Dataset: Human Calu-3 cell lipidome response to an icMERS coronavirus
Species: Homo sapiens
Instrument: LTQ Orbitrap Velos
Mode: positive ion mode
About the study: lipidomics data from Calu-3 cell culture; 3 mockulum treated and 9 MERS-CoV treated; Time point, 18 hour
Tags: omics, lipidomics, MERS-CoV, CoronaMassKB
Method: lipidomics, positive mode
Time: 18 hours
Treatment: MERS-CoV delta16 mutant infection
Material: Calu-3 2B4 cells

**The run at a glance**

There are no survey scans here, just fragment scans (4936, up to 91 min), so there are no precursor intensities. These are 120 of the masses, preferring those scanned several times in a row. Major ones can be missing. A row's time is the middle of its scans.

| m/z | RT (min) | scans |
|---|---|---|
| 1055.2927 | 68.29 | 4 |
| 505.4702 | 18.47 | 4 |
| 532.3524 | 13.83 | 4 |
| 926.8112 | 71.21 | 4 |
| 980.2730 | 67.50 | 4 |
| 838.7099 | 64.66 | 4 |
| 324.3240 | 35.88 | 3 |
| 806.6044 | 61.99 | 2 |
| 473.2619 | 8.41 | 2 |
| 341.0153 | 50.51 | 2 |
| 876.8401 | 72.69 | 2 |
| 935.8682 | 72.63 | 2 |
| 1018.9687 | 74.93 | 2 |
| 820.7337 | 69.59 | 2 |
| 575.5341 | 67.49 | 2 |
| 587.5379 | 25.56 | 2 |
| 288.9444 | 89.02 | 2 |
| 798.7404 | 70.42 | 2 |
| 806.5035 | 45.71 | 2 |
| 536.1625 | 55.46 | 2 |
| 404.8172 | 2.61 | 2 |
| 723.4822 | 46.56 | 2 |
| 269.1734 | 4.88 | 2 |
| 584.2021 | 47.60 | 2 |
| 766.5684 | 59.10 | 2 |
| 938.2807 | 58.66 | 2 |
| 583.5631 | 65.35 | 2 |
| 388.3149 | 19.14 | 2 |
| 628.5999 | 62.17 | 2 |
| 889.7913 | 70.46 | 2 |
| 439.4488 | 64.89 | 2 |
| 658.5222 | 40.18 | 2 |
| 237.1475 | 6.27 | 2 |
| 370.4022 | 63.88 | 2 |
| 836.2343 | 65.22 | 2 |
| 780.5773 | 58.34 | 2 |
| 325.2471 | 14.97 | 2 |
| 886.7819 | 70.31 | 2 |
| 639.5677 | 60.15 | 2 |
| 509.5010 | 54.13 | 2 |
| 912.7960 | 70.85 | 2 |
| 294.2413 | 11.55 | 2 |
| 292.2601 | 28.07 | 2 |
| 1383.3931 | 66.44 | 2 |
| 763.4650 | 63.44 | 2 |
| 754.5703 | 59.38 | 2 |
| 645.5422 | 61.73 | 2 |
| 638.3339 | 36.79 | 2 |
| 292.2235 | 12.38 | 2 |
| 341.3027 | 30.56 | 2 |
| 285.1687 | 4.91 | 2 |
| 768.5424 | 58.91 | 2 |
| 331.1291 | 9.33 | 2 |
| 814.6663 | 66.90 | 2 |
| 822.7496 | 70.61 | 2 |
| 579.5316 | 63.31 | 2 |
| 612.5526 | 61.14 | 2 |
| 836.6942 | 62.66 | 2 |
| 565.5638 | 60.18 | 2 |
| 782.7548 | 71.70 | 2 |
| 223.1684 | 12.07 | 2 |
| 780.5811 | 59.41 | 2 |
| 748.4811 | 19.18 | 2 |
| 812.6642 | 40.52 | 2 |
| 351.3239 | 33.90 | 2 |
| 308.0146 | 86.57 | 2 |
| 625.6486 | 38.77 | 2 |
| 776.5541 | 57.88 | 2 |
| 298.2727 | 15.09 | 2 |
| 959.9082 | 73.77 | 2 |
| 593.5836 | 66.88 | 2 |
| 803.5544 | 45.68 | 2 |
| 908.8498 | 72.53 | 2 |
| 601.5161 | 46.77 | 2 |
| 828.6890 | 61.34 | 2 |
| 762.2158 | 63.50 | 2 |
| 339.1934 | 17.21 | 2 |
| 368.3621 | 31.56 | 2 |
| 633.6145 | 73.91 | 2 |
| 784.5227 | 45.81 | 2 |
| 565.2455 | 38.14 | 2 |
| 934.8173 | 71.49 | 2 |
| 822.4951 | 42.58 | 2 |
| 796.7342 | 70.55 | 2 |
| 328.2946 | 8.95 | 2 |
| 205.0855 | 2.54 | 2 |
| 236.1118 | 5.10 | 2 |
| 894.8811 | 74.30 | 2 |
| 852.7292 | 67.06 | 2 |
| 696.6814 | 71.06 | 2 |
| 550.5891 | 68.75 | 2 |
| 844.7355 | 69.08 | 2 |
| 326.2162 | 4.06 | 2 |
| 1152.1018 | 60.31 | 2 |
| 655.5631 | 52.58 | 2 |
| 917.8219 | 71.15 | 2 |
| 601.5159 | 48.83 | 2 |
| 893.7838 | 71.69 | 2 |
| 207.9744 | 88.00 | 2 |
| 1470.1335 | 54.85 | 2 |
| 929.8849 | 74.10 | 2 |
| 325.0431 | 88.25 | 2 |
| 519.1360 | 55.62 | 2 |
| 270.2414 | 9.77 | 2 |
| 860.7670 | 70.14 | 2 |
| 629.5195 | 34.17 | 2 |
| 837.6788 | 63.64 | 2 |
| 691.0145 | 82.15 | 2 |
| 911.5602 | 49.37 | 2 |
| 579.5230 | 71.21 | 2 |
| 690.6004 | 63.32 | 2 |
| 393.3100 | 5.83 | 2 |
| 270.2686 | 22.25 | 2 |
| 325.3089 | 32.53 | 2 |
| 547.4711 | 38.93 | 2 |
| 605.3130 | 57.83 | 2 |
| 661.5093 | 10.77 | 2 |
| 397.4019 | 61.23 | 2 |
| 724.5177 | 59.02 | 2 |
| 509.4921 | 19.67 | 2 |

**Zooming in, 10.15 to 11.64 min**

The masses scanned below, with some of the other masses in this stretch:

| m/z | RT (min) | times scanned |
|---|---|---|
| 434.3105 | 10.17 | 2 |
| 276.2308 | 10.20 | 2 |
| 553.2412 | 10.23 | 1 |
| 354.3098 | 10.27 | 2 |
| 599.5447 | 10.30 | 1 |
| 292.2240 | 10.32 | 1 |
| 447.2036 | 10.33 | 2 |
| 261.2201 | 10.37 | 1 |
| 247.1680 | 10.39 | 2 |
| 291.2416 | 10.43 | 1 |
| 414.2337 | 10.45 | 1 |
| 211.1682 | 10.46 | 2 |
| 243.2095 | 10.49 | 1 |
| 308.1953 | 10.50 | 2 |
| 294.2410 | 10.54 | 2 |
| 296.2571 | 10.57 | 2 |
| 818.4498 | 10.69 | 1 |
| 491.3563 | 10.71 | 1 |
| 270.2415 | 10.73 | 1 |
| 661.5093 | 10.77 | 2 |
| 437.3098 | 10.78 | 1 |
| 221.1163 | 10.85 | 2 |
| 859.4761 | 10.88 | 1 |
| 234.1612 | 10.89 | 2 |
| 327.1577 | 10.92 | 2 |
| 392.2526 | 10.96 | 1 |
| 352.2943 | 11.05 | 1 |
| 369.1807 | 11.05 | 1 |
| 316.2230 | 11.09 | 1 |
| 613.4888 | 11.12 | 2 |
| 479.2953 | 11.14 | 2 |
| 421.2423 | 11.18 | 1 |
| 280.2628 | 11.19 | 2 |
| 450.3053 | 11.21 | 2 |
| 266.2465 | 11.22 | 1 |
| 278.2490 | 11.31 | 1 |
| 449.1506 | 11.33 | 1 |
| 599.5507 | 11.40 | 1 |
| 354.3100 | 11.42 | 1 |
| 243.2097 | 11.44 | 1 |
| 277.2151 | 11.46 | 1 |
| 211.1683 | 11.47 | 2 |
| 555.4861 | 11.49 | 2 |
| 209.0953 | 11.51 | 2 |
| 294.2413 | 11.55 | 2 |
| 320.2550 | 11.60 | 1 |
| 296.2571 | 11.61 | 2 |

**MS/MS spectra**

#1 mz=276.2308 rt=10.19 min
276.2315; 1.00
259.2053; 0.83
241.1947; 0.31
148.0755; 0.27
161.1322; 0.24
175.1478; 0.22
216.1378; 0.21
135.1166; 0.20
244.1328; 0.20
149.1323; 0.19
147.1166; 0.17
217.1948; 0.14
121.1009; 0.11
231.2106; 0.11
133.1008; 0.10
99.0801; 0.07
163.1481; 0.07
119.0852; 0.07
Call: Tentatively the lipid FA 18:4 amide (C18H29NO, [M+H]+).
Fragment ions:
- 99.0801 = C6H11O+
- 119.0852 = C9H11+
- 121.1009 = C9H13+
- 133.1008 = C10H13+
- 135.1166 = C10H15+
- 147.1166 = C11H15+
- 148.0755 = C9H10NO+
- 149.1323 = C11H17+
- 161.1322 = C12H17+
- 163.1481 = C12H19+
- 175.1478 = C13H19+
- 217.1948 = C16H25+
- 231.2106 = C17H27+
- 241.1947 = C18H25+
- 259.2053 = C18H27O+
- 276.2315 = C18H30NO+ precursor

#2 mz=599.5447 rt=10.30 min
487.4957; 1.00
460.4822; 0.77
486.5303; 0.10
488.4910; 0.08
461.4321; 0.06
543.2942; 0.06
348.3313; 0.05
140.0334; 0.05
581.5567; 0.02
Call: Tentative composition C35H67N8+. A better scan would help confirm this.

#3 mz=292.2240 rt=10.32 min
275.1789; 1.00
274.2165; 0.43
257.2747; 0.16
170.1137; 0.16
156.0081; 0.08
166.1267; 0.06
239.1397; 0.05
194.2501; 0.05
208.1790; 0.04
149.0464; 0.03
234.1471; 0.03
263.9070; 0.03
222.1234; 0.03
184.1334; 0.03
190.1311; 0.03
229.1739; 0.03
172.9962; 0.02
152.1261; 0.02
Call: Tentative composition C16H31NNaO2+. Another ion of the same compound would help confirm this. Much of the strong signal is not assigned to this ion.

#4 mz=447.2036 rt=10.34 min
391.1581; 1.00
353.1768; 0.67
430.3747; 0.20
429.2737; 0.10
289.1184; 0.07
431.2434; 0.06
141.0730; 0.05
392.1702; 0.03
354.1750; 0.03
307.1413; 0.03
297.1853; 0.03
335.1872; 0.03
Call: Ranked ion formulas (unconfirmed): C22H31N4O4S+ 0.23.

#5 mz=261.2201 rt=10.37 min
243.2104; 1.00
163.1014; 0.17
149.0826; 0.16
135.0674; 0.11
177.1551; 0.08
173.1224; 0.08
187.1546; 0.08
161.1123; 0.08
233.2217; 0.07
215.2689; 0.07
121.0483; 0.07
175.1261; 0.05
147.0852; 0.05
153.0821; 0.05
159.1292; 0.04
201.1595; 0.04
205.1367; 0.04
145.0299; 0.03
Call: C18H29O+; most likely C18H28O as [M+H]+. No structure assigned.
Fragment ions:
- 243.2104 = C18H27+

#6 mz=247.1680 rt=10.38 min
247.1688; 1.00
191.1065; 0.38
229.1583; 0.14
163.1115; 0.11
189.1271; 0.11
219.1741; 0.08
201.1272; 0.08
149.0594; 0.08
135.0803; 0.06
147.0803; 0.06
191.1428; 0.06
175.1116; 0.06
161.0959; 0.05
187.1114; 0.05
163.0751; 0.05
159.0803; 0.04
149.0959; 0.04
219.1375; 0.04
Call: C16H23O2+; most likely C16H22O2 as [M+H]+. No structure assigned.
Fragment ions:
- 135.0803 = C9H11O+
- 147.0803 = C10H11O+
- 149.0594 = C9H9O2+
- 149.0959 = C10H13O+
- 159.0803 = C11H11O+
- 161.0959 = C11H13O+
- 163.0751 = C10H11O2+
- 163.1115 = C11H15O+
- 175.1116 = C12H15O+
- 187.1114 = C13H15O+
- 189.1271 = C13H17O+
- 191.1065 = C12H15O2+
- 191.1428 = C13H19O+
- 201.1272 = C14H17O+
- 219.1375 = C14H19O2+
- 219.1741 = C15H23O+
- 229.1583 = C16H21O+
- 247.1688 = C16H23O2+ precursor

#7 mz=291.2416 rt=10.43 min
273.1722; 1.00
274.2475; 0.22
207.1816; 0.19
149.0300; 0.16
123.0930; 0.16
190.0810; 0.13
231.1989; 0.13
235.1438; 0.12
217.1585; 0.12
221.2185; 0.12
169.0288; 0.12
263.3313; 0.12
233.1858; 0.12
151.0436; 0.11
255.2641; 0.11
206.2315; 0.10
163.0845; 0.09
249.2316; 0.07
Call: Tentative composition C18H31N2O+. A better scan would help confirm this. Much of the strong signal is not assigned to this ion.

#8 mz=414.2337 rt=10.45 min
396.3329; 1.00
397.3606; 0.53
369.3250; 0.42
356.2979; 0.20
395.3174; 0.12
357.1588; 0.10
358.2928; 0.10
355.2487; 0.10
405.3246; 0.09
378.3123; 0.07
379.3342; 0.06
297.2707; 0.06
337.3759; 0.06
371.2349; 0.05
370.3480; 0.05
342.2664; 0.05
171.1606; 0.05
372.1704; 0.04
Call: The ion is C21H33N3NaO4+. Another ion of the same compound would help confirm this.

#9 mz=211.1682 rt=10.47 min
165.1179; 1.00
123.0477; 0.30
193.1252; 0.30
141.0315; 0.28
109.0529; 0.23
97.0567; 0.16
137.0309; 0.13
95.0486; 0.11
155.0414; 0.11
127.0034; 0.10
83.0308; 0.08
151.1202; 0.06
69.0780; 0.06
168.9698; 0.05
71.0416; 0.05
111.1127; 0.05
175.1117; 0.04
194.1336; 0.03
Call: Tentative composition C13H23O2+. A better scan would help confirm this. Much of the strong signal is not assigned to this ion.

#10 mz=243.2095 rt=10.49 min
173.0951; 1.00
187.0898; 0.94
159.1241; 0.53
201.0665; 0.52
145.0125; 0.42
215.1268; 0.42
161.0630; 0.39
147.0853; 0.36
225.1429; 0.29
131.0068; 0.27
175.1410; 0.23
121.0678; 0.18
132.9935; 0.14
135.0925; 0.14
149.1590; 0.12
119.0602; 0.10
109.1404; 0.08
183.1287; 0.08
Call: The ion is C18H27+. A better scan would help confirm this. Much of the strong signal is not assigned to this ion.

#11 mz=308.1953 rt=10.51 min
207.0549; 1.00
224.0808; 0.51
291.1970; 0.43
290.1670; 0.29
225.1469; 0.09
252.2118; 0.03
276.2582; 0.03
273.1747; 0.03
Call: The ion is C16H26N3O3+. A better scan would help confirm this. Much of the strong signal is not assigned to this ion.

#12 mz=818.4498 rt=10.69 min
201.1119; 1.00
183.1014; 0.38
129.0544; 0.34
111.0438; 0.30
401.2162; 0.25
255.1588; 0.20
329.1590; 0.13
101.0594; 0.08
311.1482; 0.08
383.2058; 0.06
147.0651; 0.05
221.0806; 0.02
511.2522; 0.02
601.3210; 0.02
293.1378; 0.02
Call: Tentatively O=C1CCCCC(=O)OCCCCOC(=O)CCCCC(=O)OCCCCOC(=O)CCCCC(=O)OCCCCOC(=O)CCCCC(=O)OCCCCO1 (C40H64O16, [M+NH4]+).
Ranked candidates for C40H64O16 [M+NH4]+:
- 0.61 O=C1CCCCC(=O)OCCCCOC(=O)CCCCC(=O)OCCCCOC(=O)CCCCC(=O)OCCCCOC(=O)CCCCC(=O)OCCCCO1
- 0.39 none of these
Fragment ions:
- 101.0594 = C5H9O2+
- 111.0438 = C6H7O2+
- 129.0544 = C6H9O3+
- 147.0651 = C6H11O4+
- 183.1014 = C10H15O3+
- 201.1119 = C10H17O4+
- 255.1588 = C14H23O4+
- 311.1482 = C16H23O6+
- 329.1590 = C16H25O7+
- 383.2058 = C20H31O7+
- 401.2162 = C20H33O8+

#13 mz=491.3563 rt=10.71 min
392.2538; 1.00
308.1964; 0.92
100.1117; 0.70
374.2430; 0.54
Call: By mass alone: 100.1117 C6H14N+. Ranked ion formulas (unconfirmed): C27H47N4O4+ 0.34.

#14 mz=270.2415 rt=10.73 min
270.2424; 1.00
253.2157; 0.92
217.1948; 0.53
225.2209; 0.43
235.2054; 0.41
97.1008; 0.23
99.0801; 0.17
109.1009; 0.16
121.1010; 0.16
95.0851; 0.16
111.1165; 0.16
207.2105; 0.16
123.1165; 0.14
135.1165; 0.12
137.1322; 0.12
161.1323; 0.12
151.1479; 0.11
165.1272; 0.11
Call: The ion is C16H32NO2+.
Fragment ions:
- 95.0851 = C7H11+
- 97.1008 = C7H13+
- 99.0801 = C6H11O+
- 109.1009 = C8H13+
- 111.1165 = C8H15+
- 121.1010 = C9H13+
- 123.1165 = C9H15+
- 135.1165 = C10H15+
- 137.1322 = C10H17+
- 151.1479 = C11H19+
- 207.2105 = C15H27+
- 217.1948 = C16H25+
- 225.2209 = C15H29O+
- 235.2054 = C16H27O+
- 253.2157 = C16H29O2+
- 270.2424 = C16H32NO2+ precursor

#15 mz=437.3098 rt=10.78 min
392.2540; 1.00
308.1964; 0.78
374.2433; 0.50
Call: Tentative composition C23H41N4O4+.
Fragment ions:
- 308.1964 = C16H26N3O3+
- 374.2433 = C21H32N3O3+
- 392.2540 = C21H34N3O4+

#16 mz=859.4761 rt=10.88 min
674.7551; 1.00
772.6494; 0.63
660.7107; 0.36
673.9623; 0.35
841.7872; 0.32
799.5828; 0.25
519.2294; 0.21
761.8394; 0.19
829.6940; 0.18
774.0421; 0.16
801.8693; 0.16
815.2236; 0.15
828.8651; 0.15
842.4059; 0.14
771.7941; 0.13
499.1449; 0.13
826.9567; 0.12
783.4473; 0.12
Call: Tentative composition C42H71N2O16+. Another ion of the same compound would help confirm this. Much of the strong signal is not assigned to this ion.

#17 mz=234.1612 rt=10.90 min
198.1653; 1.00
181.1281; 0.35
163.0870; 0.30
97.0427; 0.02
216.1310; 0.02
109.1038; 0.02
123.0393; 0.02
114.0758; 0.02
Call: Tentative composition C12H25ClNO+. A better scan would help confirm this. Much of the strong signal is not assigned to this ion.

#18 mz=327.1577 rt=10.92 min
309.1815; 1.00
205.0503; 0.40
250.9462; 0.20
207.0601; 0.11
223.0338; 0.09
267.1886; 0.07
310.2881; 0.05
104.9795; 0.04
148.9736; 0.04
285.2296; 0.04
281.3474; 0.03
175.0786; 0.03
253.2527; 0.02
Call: The ion is C20H23O4+. A better scan would help confirm this. Much of the strong signal is not assigned to this ion.

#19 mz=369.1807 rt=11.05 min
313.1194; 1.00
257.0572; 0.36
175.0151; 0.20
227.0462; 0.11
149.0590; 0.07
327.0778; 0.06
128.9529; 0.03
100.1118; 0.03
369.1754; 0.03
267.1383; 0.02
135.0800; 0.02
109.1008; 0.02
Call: Tentative composition C21H25N2O4+. A better scan would help confirm this.

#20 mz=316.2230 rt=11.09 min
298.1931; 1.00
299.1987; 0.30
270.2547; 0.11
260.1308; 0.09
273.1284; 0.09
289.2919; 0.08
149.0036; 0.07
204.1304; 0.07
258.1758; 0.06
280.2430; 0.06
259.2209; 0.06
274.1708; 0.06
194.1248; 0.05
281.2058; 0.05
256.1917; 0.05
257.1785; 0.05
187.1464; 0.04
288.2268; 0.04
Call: Tentative composition C18H31NNaO2+. Another ion of the same compound would help confirm this.

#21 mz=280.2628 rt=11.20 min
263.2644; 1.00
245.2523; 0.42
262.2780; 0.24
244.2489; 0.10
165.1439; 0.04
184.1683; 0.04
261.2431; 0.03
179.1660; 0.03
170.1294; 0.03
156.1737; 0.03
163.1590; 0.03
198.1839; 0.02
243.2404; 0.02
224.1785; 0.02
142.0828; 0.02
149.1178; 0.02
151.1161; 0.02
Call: Tentative composition C18H34NO+. A better scan would help confirm this. Much of the strong signal is not assigned to this ion.

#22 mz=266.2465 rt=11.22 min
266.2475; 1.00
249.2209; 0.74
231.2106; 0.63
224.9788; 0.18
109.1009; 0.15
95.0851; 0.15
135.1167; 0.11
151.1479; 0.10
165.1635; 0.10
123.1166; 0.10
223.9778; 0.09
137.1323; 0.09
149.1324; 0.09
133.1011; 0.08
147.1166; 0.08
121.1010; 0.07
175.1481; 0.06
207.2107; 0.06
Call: The ion is C17H32NO+.
Fragment ions:
- 95.0851 = C7H11+
- 109.1009 = C8H13+
- 121.1010 = C9H13+
- 123.1166 = C9H15+
- 133.1011 = C10H13+
- 135.1167 = C10H15+
- 137.1323 = C10H17+
- 149.1324 = C11H17+
- 151.1479 = C11H19+
- 165.1635 = C12H21+
- 207.2107 = C15H27+
- 231.2106 = C17H27+
- 249.2209 = C17H29O+
- 266.2475 = C17H32NO+ precursor

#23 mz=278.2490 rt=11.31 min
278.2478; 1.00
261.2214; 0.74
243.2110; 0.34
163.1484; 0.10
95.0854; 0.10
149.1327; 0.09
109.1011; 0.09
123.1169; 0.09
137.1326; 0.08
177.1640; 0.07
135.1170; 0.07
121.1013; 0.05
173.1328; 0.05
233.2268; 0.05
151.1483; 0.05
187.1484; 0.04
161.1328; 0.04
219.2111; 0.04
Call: Tentative composition C18H32NO+.
Fragment ions:
- 95.0854 = C7H11+
- 109.1011 = C8H13+
- 121.1013 = C9H13+
- 123.1169 = C9H15+
- 135.1170 = C10H15+
- 137.1326 = C10H17+
- 149.1327 = C11H17+
- 151.1483 = C11H19+
- 161.1328 = C12H17+
- 163.1484 = C12H19+
- 177.1640 = C13H21+
- 219.2111 = C16H27+
- 233.2268 = C17H29+
- 243.2110 = C18H27+
- 261.2214 = C18H29O+
- 278.2478 = C18H32NO+ precursor

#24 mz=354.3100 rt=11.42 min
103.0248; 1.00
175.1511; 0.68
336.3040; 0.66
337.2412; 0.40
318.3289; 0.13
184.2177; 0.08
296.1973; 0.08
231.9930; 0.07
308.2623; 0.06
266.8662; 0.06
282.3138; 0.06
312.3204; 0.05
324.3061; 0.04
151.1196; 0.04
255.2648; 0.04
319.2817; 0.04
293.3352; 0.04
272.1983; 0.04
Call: Reads as siloxane background ion. A better scan would help confirm this.

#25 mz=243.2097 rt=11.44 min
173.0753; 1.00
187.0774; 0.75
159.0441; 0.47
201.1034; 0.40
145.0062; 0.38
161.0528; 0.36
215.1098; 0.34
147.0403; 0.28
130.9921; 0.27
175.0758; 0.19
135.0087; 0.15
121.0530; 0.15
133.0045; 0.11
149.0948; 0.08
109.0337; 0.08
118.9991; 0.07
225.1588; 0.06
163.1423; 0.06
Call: The ion is C18H27+. A better scan would help confirm this. Much of the strong signal is not assigned to this ion.

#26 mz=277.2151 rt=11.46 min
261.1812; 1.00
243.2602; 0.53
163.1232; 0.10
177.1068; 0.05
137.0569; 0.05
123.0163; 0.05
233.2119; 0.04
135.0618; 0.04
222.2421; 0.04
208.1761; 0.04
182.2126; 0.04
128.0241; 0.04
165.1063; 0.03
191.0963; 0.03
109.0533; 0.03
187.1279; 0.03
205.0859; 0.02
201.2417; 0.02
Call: The ion is C18H29O2+. A better scan would help confirm this. Much of the strong signal is not assigned to this ion.

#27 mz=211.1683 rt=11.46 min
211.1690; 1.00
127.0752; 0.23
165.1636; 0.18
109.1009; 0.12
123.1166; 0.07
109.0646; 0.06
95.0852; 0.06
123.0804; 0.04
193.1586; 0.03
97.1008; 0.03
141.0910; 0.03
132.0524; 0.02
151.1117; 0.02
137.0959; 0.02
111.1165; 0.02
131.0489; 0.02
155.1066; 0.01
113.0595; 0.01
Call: C13H23O2+; most likely C13H22O2 as [M+H]+. No structure assigned.
Ranked candidates for C13H22O2 [M+H]+:
- 0.17 2-heptyl-3,4-dimethyl-2H-furan-5-one, CCCCCCCC1OC(=O)C(C)=C1C
- 0.04 5-methyl-3-(5-methylheptyl)furan-2(5H)-one, CCC(C)CCCCC1=CC(C)OC1=O
- 0.03 3-nonylideneoxolan-2-one, CCCCCCCCC=C1CCOC1=O
- 0.76 none of these
Fragment ions:
- 95.0852 = C7H11+
- 97.1008 = C7H13+
- 109.0646 = C7H9O+
- 109.1009 = C8H13+
- 111.1165 = C8H15+
- 113.0595 = C6H9O2+
- 123.0804 = C8H11O+
- 123.1166 = C9H15+
- 127.0752 = C7H11O2+
- 137.0959 = C9H13O+
- 141.0910 = C8H13O2+
- 151.1117 = C10H15O+
- 155.1066 = C9H15O2+
- 165.1636 = C12H21+
- 193.1586 = C13H21O+
- 211.1690 = C13H23O2+ precursor

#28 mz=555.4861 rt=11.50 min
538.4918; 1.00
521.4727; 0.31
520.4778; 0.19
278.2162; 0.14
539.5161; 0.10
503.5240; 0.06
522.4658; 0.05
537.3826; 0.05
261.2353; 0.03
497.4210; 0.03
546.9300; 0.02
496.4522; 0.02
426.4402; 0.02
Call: Tentative composition C36H63N2O2+. A better scan would help confirm this. Much of the strong signal is not assigned to this ion.

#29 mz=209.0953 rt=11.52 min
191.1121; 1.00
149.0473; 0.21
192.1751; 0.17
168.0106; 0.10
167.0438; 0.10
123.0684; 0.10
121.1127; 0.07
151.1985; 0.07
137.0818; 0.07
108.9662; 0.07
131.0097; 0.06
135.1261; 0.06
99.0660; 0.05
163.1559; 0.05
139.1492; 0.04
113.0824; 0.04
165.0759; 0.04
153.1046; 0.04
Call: The ion is C15H13O+. A better scan would help confirm this. Much of the strong signal is not assigned to this ion.

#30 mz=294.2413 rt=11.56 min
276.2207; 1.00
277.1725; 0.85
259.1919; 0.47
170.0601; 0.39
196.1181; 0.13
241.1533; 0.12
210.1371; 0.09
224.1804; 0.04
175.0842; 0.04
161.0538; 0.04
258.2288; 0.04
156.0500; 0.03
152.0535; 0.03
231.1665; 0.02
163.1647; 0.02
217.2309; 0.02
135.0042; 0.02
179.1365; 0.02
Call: Tentative composition C18H32NO2+. Much of the strong signal is not assigned to this ion.

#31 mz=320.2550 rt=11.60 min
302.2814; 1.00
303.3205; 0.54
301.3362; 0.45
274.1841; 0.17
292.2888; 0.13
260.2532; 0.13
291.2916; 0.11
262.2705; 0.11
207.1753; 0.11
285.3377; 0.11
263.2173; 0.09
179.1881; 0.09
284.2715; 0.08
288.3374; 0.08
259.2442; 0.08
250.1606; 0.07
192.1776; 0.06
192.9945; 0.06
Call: Tentative composition C18H35NNaO2+. Another ion of the same compound would help confirm this.

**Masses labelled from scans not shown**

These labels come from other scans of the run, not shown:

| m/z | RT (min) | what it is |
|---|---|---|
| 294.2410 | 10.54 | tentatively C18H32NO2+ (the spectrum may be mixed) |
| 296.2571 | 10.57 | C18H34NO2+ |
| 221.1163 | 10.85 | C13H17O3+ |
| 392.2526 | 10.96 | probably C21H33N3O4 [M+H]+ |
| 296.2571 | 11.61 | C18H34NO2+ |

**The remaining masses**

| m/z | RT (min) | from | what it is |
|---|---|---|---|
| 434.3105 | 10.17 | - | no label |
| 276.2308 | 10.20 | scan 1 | tentatively FA 18:4 amide, C18H29NO [M+H]+ |
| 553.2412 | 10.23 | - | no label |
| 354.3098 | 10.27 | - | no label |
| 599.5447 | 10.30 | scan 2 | tentatively C35H67N8+ |
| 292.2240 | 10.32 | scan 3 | tentatively C16H31NNaO2+ (the spectrum may be mixed) |
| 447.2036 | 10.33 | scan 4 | no label |
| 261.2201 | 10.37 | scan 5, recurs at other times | probably C18H28O [M+H]+ (perhaps background, or a peak's tail) |
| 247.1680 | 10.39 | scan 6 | probably C16H22O2 [M+H]+ |
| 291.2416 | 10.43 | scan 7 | tentatively C18H31N2O+ (the spectrum may be mixed) |
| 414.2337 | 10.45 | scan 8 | probably C21H33N3NaO4+ |
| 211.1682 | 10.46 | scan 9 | tentatively C13H23O2+ (the spectrum may be mixed) |
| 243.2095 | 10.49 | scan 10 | probably C18H27+ (the spectrum may be mixed) |
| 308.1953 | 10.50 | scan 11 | probably C16H26N3O3+ (the spectrum may be mixed) |
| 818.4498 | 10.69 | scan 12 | tentatively O=C1CCCCC(=O)OCCCCOC(=O)CCCCC(=O)OCCCCOC(=O)CCCCC(=O)OCCCCOC(=O)CCCCC(=O)OCCCCO1, C40H64O16 [M+NH4]+, usually a lab contaminant |
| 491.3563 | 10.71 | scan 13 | no label |
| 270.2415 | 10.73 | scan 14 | C16H32NO2+ |
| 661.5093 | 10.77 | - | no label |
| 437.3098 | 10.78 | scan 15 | tentatively C23H41N4O4+ |
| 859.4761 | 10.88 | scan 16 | tentatively C42H71N2O16+ (the spectrum may be mixed) |
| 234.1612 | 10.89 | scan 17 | tentatively C12H25ClNO+ (the spectrum may be mixed) |
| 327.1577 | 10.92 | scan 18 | probably C20H23O4+ (the spectrum may be mixed) |
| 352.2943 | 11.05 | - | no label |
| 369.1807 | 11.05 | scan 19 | tentatively C21H25N2O4+ |
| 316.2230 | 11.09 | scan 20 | tentatively C18H31NNaO2+ |
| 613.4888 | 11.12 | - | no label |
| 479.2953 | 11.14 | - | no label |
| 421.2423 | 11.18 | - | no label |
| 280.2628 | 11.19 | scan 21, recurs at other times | tentatively C18H34NO+ (the spectrum may be mixed) (perhaps background, or a peak's tail) |
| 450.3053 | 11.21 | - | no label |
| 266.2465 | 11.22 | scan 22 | C17H32NO+ |
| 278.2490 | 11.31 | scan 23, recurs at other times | tentatively C18H32NO+ (perhaps background, or a peak's tail) |
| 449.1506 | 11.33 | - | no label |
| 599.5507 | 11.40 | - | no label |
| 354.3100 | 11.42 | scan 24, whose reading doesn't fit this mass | no label |
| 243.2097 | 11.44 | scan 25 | probably C18H27+ (the spectrum may be mixed) |
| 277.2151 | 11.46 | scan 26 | probably C18H29O2+ (the spectrum may be mixed) |
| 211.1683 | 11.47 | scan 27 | probably C13H22O2 [M+H]+ |
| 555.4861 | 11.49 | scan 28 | tentatively C36H63N2O2+ (the spectrum may be mixed) |
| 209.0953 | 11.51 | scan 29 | probably C15H13O+ (the spectrum may be mixed) |
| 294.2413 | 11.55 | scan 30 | tentatively C18H32NO2+ (the spectrum may be mixed) |
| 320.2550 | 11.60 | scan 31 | tentatively C18H35NNaO2+ |